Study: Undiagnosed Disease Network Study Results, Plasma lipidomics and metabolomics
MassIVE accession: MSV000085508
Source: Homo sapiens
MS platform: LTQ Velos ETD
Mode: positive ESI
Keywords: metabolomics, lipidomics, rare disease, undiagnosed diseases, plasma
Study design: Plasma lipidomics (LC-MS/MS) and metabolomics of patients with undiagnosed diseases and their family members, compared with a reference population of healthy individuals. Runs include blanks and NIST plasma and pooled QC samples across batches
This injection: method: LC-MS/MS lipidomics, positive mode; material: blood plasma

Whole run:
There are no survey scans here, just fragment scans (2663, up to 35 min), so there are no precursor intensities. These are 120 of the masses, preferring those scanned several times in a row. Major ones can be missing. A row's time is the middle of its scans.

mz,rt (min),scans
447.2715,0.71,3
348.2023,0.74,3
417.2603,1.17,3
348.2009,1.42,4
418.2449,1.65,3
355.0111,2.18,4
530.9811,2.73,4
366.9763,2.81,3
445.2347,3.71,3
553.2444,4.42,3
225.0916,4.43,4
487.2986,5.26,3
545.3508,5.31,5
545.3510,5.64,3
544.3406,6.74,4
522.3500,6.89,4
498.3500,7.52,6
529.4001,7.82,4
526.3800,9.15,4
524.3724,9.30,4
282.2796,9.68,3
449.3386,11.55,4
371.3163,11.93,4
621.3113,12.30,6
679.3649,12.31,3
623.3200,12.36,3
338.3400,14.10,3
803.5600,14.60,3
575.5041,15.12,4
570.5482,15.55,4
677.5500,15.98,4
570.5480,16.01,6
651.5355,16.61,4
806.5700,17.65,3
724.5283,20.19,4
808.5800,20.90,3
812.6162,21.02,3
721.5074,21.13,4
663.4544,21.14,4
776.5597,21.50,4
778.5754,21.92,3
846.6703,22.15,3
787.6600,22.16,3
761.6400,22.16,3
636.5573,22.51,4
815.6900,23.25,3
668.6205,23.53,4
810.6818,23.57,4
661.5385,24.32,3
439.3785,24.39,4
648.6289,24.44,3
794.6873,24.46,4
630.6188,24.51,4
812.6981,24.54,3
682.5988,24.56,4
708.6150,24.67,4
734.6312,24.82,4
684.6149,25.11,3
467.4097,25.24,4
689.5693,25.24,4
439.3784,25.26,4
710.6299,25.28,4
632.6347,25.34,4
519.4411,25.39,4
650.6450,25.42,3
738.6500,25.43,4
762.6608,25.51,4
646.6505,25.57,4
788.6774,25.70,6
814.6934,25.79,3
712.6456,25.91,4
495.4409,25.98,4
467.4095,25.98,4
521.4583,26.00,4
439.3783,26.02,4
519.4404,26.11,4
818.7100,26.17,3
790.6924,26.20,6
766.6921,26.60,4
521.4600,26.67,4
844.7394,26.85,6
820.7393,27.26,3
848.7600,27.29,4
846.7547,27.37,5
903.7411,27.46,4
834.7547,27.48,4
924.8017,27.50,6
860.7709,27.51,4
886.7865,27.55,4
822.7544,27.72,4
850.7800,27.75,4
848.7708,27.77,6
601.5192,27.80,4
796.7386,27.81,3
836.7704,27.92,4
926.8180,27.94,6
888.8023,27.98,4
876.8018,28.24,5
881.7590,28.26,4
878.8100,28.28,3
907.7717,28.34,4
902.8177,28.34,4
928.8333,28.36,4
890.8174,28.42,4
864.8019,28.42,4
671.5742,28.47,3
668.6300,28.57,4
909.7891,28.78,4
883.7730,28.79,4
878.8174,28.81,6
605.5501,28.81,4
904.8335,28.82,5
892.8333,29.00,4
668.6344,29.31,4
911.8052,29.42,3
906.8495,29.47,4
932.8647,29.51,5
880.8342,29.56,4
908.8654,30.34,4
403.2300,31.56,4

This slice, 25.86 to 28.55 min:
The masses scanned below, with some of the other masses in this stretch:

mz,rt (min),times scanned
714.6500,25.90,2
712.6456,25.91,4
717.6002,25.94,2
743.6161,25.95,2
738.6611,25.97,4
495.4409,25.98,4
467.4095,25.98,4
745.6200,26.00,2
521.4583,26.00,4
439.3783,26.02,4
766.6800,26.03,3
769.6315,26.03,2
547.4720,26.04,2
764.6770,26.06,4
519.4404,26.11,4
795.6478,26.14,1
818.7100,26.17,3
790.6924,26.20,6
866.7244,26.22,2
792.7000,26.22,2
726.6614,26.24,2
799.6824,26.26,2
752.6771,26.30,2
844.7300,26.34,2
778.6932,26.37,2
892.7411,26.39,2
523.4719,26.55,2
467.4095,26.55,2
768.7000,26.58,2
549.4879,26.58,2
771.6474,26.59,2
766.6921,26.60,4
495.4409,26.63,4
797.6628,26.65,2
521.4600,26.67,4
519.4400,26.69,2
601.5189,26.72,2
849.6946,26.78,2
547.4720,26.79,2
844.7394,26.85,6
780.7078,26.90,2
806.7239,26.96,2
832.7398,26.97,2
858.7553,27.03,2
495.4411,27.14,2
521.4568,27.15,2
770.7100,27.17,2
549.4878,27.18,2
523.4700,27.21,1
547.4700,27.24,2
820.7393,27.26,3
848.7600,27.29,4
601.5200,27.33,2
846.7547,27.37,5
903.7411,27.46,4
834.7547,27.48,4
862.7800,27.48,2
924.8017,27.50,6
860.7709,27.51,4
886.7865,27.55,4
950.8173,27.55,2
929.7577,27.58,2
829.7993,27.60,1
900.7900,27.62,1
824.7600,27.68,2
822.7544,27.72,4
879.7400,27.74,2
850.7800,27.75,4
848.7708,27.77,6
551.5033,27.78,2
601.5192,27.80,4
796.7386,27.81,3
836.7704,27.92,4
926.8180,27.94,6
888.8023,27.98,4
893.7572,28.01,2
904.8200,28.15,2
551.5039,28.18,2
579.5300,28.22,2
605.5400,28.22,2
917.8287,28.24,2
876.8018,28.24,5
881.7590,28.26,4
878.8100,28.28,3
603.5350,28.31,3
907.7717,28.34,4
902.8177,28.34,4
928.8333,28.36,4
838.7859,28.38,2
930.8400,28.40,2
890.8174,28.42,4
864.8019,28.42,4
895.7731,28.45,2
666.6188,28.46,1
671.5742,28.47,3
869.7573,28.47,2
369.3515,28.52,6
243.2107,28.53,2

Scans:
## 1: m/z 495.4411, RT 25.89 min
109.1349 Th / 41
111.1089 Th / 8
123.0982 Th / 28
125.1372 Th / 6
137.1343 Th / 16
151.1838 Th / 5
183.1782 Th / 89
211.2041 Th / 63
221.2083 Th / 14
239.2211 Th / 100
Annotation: The ion is C31H59O4+. A better scan would help confirm this.

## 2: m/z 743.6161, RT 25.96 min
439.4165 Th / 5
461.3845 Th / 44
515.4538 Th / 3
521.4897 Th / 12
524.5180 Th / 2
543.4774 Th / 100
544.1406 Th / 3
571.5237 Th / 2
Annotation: Ion formula probably C45H84NaO6+.
Annotated peaks:
  521.4897: C32H66NaO3+
  461.3845: C26H53O6+
  439.4165: C28H55O3+

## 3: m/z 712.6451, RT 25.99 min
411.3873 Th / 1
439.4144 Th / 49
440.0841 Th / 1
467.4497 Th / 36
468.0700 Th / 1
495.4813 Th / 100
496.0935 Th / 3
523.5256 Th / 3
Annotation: The ion is C43H86NO6+. A better scan would help confirm this.

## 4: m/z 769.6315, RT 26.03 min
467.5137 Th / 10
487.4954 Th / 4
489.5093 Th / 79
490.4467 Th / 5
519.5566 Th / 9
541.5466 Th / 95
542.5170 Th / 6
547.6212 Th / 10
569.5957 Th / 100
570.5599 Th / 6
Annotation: The ion is C47H86NaO6+. A better scan would help confirm this.

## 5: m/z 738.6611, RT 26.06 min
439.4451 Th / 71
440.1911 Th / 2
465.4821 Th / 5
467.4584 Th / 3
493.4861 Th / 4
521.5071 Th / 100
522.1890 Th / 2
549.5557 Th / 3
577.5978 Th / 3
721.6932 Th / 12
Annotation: The ion is C45H88NO6+. A better scan would help confirm this. Much of the strong signal is not assigned to this ion.

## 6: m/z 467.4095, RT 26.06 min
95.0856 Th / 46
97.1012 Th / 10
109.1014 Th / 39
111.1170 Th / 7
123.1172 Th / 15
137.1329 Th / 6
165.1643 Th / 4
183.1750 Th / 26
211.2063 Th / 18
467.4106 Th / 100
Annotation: Ion formula probably C29H55O4+. Likely class: Glycerolipids. May be an in-source fragment.
Annotated peaks:
  467.4106: precursor
  211.2063: C14H27O+
  183.1750: C12H23O+
  165.1643: C12H21+
  137.1329: C10H17+
  123.1172: C9H15+
  111.1170: C8H15+
  109.1014: C8H13+
  97.1012: C7H13+
  95.0856: C7H11+

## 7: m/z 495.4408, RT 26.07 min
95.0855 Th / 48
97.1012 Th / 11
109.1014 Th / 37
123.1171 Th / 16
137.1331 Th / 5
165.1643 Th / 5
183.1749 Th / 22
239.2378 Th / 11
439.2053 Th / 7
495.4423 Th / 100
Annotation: Ion formula probably C31H59O4+.
Annotated peaks:
  495.4423: precursor
  239.2378: C16H31O+
  183.1749: C12H23O+
  165.1643: C12H21+
  137.1331: C10H17+
  123.1171: C9H15+
  109.1014: C8H13+
  97.1012: C7H13+
  95.0855: C7H11+

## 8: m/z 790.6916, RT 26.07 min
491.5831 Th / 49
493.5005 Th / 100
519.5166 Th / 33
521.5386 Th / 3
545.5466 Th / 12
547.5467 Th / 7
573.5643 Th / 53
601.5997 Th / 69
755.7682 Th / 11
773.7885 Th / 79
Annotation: Ion formula probably C49H92NO6+.

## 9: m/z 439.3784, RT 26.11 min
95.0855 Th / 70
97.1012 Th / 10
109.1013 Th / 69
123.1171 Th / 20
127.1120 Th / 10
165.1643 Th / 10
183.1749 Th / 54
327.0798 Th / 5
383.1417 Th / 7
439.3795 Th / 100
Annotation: Ion formula probably C27H51O4+.
Annotated peaks:
  439.3795: precursor
  183.1749: C12H23O+
  165.1643: C12H21+
  127.1120: C8H15O+
  123.1171: C9H15+
  109.1013: C8H13+
  97.1012: C7H13+
  95.0855: C7H11+

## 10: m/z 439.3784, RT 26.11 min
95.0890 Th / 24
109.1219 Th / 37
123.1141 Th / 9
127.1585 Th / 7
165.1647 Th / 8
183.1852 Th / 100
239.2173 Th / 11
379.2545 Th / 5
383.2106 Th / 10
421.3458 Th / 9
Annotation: Ion formula probably C27H51O4+. A better scan would help confirm this.

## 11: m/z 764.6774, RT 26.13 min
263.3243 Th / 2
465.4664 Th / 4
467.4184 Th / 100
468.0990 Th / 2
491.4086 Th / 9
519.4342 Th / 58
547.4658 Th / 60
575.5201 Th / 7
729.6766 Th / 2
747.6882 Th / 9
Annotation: The ion is C47H90NO6+. Much of the strong signal is not assigned to this ion.

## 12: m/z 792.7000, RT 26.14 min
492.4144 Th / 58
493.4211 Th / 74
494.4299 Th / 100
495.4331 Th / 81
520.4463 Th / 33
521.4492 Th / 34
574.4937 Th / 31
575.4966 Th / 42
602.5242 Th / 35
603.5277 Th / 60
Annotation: Ion formula probably C49H92NO6+. The selected precursor is its M+2 isotope peak.

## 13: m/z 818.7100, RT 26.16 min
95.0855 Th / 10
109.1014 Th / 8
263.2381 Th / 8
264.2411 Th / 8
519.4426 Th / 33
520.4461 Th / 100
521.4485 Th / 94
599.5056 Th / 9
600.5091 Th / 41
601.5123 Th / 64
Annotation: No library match. No confident formula. Low-mass fragments fit 109.1014 C8H13+, 95.0855 C7H11+.

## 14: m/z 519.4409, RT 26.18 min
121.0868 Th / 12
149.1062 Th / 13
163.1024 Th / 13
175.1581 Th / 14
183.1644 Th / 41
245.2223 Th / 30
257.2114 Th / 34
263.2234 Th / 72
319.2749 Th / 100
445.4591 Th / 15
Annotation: Ion formula probably C33H59O4+. A better scan would help confirm this.

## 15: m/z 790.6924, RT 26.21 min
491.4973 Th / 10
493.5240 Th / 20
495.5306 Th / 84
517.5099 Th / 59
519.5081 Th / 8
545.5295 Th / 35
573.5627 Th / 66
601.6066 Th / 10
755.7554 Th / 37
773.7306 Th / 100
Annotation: The ion is C49H92NO6+. A better scan would help confirm this.

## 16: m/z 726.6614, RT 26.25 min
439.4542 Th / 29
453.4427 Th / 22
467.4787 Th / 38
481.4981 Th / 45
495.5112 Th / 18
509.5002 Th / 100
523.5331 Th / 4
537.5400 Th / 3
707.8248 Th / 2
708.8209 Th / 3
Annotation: The ion is C44H88NO6+. A better scan would help confirm this.

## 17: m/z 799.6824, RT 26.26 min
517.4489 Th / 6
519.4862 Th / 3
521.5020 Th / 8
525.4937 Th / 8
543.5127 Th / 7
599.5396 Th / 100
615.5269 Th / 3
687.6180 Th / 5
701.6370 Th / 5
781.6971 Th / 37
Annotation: Ion C51H91O6+, likely [M+H]+ of C51H90O6; structure open. A better scan would help confirm this.
Annotated peaks:
  599.5396: C40H71O3+
  543.5127: C37H67O2+
  517.4489: C30H61O6+

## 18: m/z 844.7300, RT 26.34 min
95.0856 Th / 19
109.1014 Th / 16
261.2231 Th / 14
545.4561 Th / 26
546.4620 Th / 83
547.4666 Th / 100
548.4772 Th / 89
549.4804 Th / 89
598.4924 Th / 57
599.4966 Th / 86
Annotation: Ion formula probably C53H96NO6+. The selected precursor is its M+2 isotope peak.

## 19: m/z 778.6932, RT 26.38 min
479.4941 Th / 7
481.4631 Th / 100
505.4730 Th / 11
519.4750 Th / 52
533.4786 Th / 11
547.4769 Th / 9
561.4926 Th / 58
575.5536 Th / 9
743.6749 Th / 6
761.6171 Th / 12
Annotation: Ion C48H92NO6+, likely [M+NH4]+ of C48H88O6; structure open.

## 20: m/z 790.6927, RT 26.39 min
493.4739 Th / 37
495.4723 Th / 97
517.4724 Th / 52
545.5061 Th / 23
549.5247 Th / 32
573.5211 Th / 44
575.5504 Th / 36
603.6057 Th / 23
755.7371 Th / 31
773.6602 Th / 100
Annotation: Ion formula probably C49H92NO6+.

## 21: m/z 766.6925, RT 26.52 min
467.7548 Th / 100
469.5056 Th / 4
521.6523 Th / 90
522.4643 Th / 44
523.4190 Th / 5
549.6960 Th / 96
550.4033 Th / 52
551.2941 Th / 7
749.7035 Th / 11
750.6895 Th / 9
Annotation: The ion is C47H92NO6+. A better scan would help confirm this.

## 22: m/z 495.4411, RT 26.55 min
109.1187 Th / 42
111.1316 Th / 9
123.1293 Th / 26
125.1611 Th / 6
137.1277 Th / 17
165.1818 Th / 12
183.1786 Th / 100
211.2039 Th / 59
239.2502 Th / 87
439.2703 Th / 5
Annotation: The ion is C31H59O4+. A better scan would help confirm this.

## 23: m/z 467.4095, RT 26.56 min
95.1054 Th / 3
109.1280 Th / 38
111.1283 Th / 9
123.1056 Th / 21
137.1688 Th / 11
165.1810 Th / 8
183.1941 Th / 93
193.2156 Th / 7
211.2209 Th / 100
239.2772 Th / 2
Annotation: Ion formula probably C29H55O4+. A better scan would help confirm this.

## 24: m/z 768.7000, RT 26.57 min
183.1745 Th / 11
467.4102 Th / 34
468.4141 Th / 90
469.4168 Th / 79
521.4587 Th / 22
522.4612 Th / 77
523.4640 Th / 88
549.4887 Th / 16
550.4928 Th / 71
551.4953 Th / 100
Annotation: Ion formula probably C47H92NO6+. The selected precursor is its M+2 isotope peak.

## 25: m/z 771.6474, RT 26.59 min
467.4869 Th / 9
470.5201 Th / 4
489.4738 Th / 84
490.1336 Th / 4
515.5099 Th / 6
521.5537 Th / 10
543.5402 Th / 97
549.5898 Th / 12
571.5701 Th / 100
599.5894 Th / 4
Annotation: The ion is C47H88NaO6+. A better scan would help confirm this.

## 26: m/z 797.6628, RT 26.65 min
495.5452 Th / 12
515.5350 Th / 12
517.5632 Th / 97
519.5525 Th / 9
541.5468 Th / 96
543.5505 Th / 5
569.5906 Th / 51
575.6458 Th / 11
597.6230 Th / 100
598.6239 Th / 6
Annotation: The ion is C49H90NaO6+. A better scan would help confirm this.

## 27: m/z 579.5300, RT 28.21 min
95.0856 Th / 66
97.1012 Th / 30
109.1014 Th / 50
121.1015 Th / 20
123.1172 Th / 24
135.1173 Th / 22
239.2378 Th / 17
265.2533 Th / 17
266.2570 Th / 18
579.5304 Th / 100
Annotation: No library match. No confident formula. Low-mass fragments fit 135.1173 C10H15+, 123.1172 C9H15+, 121.1015 C9H13+, 109.1014 C8H13+, 97.1012 C7H13+, 95.0856 C7H11+.

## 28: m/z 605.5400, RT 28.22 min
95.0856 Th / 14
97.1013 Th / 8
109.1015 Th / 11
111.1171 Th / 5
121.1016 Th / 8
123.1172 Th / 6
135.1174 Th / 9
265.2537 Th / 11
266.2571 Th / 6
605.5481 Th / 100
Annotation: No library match. Formula candidates: C41H69N2O+, score 0.17. Low-mass fragments fit 135.1174 C10H15+, 123.1172 C9H15+, 121.1016 C9H13+, 111.1171 C8H15+, 109.1015 C8H13+, 97.1013 C7H13+, 95.0856 C7H11+.

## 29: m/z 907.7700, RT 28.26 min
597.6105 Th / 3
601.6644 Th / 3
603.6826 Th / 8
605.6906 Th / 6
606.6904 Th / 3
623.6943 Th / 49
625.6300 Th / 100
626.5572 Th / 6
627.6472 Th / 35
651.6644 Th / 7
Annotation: Ion C57H104NaO6+, likely [M+Na]+ of C57H104O6; structure open. Likely class: Glycerolipids. A better scan would help confirm this.
Annotated peaks:
  651.6644: C43H87O3+
  627.6472: C44H83O+
  625.6300: C44H81O+
  603.6826: C43H87+

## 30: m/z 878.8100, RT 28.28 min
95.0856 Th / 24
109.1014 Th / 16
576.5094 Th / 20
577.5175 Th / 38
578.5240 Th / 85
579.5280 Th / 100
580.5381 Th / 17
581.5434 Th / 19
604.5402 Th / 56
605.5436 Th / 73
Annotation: Ion formula probably C55H106NO6+. The selected precursor is its M+2 isotope peak.

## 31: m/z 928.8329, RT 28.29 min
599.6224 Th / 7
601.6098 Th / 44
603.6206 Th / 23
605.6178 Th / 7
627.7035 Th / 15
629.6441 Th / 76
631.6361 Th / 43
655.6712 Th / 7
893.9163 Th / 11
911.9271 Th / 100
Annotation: Ion formula probably C59H110NO6+.

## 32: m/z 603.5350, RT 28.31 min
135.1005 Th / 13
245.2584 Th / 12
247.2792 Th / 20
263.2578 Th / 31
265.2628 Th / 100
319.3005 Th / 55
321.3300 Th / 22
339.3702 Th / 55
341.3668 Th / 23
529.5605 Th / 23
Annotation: Ion formula probably C39H71O4+.

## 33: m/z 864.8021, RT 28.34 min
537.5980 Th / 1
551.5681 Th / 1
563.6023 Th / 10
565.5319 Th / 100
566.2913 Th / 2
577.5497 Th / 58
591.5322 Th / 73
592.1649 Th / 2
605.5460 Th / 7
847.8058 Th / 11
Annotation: The ion is C54H106NO6+.

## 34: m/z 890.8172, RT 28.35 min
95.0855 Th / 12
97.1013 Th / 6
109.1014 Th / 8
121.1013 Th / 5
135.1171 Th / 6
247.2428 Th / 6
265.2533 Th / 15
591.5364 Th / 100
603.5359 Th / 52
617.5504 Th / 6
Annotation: Lipid: TG 53:2 (C56H104O6, [M+NH4]+). Sum composition; the individual chains are not resolved.
Annotated peaks:
  617.5504: C40H73O4+
  603.5359: C39H71O4+
  591.5364: C38H71O4+
  265.2533: C18H33O+
  247.2428: C18H31+
  135.1171: C10H15+
  121.1013: C9H13+
  109.1014: C8H13+
  97.1013: C7H13+
  95.0855: C7H11+

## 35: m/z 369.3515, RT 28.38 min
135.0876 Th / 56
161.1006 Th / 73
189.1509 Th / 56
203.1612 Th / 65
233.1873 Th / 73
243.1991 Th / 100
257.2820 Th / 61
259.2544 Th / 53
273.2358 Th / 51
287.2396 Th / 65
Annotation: The ion is C27H45+. A better scan would help confirm this. Much of the strong signal is not assigned to this ion.

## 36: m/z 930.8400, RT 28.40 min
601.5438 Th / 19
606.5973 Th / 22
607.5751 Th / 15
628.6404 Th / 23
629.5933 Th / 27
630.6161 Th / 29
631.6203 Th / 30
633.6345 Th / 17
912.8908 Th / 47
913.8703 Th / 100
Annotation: Ion formula probably C59H110NO6+. The selected precursor is its M+2 isotope peak.

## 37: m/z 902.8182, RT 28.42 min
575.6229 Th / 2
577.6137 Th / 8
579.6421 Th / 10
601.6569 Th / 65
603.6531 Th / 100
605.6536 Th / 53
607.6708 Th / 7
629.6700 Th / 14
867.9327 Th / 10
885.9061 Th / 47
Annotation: Comes out with scan 29, and together they fit one molecule, C57H104O6, as [M+Na]+ there and [M+NH4]+ here. That would make the ion C57H108NO6+.

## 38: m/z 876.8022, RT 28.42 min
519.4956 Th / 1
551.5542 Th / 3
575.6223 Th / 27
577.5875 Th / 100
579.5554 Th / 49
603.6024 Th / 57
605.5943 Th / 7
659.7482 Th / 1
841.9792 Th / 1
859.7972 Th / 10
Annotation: The ion is C55H106NO6+. A better scan would help confirm this.

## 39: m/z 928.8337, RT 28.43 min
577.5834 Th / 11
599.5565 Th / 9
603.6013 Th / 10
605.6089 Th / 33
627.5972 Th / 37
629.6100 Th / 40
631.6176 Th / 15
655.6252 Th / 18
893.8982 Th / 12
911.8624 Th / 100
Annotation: Ion formula probably C59H110NO6+.

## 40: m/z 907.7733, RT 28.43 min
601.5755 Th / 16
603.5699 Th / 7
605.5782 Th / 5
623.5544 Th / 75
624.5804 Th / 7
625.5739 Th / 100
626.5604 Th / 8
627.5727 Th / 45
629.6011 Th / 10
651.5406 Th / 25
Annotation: The ion is C57H104NaO6+. A better scan would help confirm this.

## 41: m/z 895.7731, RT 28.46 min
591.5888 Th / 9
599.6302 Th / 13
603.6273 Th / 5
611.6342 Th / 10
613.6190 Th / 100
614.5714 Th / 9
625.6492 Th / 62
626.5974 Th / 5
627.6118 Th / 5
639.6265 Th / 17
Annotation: Elutes with scan 34, and the two masses fit one molecule, C56H104O6, as [M+NH4]+ there and [M+Na]+ here. The ion is then C56H104NaO6+.

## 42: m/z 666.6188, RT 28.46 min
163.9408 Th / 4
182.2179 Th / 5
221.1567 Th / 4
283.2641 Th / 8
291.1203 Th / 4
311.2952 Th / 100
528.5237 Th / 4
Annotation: Probably CE 18:2, C45H76O2, as [M+NH4]+. A better scan would help confirm this.
Annotated peaks:
  311.2952: C20H39O2+
  283.2641: C18H35O2+

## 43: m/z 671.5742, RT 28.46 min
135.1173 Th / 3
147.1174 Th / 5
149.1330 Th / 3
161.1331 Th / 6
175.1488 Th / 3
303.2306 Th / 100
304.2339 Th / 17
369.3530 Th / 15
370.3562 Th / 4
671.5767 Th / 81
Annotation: Appears at about the same time as scan 42, and together they fit one molecule, C45H76O2, as [M+NH4]+ there and [M+Na]+ here. Tentatively the lipid CE 18:2 (C45H76O2, [M+Na]+).
Annotated peaks:
  671.5767: precursor
  369.3530: C27H45+
  303.2306: C18H32NaO2+
  161.1331: C12H17+
  147.1174: C11H15+

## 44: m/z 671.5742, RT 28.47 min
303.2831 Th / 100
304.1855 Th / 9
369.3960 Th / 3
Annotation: Appears at about the same time as scan 42, and the two masses fit one molecule, C45H76O2, as [M+NH4]+ there and [M+Na]+ here. That would make the ion C45H76NaO2+.

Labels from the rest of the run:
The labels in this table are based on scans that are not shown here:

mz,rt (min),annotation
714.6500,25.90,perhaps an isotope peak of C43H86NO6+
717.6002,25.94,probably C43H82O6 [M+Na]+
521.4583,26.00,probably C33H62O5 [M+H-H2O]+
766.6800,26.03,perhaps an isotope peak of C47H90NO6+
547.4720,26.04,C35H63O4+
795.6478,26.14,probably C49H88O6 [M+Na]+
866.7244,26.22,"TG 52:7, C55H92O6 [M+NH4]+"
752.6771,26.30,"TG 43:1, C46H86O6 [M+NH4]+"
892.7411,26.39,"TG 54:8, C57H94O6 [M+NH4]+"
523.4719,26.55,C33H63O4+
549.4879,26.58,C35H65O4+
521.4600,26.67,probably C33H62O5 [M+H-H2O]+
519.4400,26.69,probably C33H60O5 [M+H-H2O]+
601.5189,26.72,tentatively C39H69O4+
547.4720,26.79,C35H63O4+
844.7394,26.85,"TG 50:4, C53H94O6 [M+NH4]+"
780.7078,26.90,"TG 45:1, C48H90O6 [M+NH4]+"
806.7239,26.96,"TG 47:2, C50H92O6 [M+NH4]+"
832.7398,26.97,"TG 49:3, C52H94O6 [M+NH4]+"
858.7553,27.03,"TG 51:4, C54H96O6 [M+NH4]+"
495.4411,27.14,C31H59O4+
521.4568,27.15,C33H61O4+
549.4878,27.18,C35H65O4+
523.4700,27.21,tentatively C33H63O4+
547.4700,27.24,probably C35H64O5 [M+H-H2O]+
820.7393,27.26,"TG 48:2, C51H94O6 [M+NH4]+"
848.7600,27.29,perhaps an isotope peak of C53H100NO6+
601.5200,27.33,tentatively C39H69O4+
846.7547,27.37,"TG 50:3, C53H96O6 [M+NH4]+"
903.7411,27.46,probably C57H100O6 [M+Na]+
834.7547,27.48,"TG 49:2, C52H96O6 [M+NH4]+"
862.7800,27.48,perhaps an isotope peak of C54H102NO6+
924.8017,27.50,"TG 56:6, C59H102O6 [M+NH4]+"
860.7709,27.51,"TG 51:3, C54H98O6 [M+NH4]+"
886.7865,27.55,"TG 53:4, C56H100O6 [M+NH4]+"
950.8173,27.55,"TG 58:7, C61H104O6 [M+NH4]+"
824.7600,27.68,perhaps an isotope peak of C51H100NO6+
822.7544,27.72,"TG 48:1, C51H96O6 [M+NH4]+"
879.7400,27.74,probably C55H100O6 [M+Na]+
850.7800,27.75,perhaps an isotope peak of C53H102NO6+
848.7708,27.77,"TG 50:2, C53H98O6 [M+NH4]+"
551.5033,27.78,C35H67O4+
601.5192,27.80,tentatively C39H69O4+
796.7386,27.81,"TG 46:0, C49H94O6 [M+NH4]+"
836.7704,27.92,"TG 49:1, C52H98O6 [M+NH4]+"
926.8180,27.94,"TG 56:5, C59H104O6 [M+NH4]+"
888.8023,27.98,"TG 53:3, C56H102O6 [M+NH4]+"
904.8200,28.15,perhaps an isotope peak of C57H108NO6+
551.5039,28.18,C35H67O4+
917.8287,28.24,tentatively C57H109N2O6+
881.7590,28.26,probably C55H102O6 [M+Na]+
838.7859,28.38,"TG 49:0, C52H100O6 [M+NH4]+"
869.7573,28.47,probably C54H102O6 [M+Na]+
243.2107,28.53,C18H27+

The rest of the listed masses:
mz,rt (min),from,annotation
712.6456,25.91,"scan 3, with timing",probably [M+NH4]+ of the molecule that gives 717.6002 (C43H82O6)
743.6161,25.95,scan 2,tentatively C45H84NaO6+
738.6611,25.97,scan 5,probably C45H88NO6+ (the spectrum may be mixed)
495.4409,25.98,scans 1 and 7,probably C31H59O4+
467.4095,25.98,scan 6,tentatively C29H55O4+
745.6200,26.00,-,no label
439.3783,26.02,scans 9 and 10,tentatively C27H51O4+
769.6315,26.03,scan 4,probably C47H86NaO6+
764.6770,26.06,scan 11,probably C47H90NO6+ (the spectrum may be mixed)
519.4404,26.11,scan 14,tentatively C33H59O4+
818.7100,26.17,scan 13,no label
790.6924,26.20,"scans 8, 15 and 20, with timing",probably [M+NH4]+ of the molecule that gives 795.6478 (C49H88O6)
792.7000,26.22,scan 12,perhaps an isotope peak of C49H92NO6+
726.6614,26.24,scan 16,probably C44H88NO6+
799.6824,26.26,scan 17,probably C51H90O6 [M+H]+
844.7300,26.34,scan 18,perhaps an isotope peak of C53H96NO6+
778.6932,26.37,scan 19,probably C48H88O6 [M+NH4]+
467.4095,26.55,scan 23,tentatively C29H55O4+
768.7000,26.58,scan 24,perhaps an isotope peak of C47H92NO6+
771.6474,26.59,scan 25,probably C47H88NaO6+
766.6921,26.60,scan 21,probably C47H92NO6+
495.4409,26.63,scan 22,probably C31H59O4+
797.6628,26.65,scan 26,probably C49H90NaO6+
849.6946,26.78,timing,probably [M+Na]+ of the molecule that gives 844.7394 (TG 50:4)
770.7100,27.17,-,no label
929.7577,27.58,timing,probably [M+Na]+ of the molecule that gives 924.8017 (TG 56:6)
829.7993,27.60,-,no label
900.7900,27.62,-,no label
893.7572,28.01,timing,probably [M+Na]+ of the molecule that gives 888.8023 (TG 53:3)
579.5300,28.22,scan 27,no label
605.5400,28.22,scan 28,no label
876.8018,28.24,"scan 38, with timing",probably [M+NH4]+ of the molecule that gives 881.7590 (C55H102O6)
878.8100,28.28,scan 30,perhaps an isotope peak of C55H106NO6+
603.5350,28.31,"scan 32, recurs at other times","tentatively C39H71O4+ (perhaps background, or a peak's tail)"
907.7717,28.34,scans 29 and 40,probably C57H104O6 [M+Na]+
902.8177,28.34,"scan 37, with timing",probably [M+NH4]+ of the molecule that gives 907.7717 (C57H104O6)
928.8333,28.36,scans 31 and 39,tentatively C59H110NO6+
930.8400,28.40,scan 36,perhaps an isotope peak of C59H110NO6+
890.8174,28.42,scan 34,"TG 53:2, C56H104O6 [M+NH4]+"
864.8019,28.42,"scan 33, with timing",probably [M+NH4]+ of the molecule that gives 869.7573 (C54H102O6)
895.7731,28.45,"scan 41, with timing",probably [M+Na]+ of the molecule that gives 890.8174 (TG 53:2)
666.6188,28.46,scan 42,"likely CE 18:2, C45H76O2 [M+NH4]+"
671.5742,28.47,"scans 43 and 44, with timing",probably [M+Na]+ of the molecule that gives 666.6188 (likely CE 18:2)
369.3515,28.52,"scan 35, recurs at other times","probably C27H45+ (the spectrum may be mixed) (perhaps background, or a peak's tail)"

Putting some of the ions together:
- At 25.94 min, 2 masses probably come from one molecule, C43H82O6: 717.6002 [M+Na]+ and 712.6456 [M+NH4]+.
- At 26.14 min, 2 masses probably come from one molecule, C49H88O6: 795.6478 [M+Na]+ and 790.6924 [M+NH4]+.
- At 26.85 min, 2 masses probably come from one molecule, TG 50:4 (C53H94O6): 844.7394 [M+NH4]+ and 849.6946 [M+Na]+.
- At 27.50 min, 2 masses probably come from one molecule, TG 56:6 (C59H102O6): 924.8017 [M+NH4]+ and 929.7577 [M+Na]+.
- At 27.98 min, 2 masses probably come from one molecule, TG 53:3 (C56H102O6): 888.8023 [M+NH4]+ and 893.7572 [M+Na]+.
- At 28.26 min, 2 masses probably come from one molecule, C55H102O6: 881.7590 [M+Na]+ and 876.8018 [M+NH4]+.
- At 28.34 min, 2 masses probably come from one molecule, C57H104O6: 907.7717 [M+Na]+ and 902.8177 [M+NH4]+.
- At 28.42 min, 2 masses probably come from one molecule, TG 53:2 (C56H104O6): 890.8174 [M+NH4]+ and 895.7731 [M+Na]+.
- At 28.46 min, 2 masses probably come from one molecule, likely CE 18:2 (C45H76O2): 666.6188 [M+NH4]+ and 671.5742 [M+Na]+.
- At 28.47 min, 2 masses probably come from one molecule, C54H102O6: 869.7573 [M+Na]+ and 864.8019 [M+NH4]+.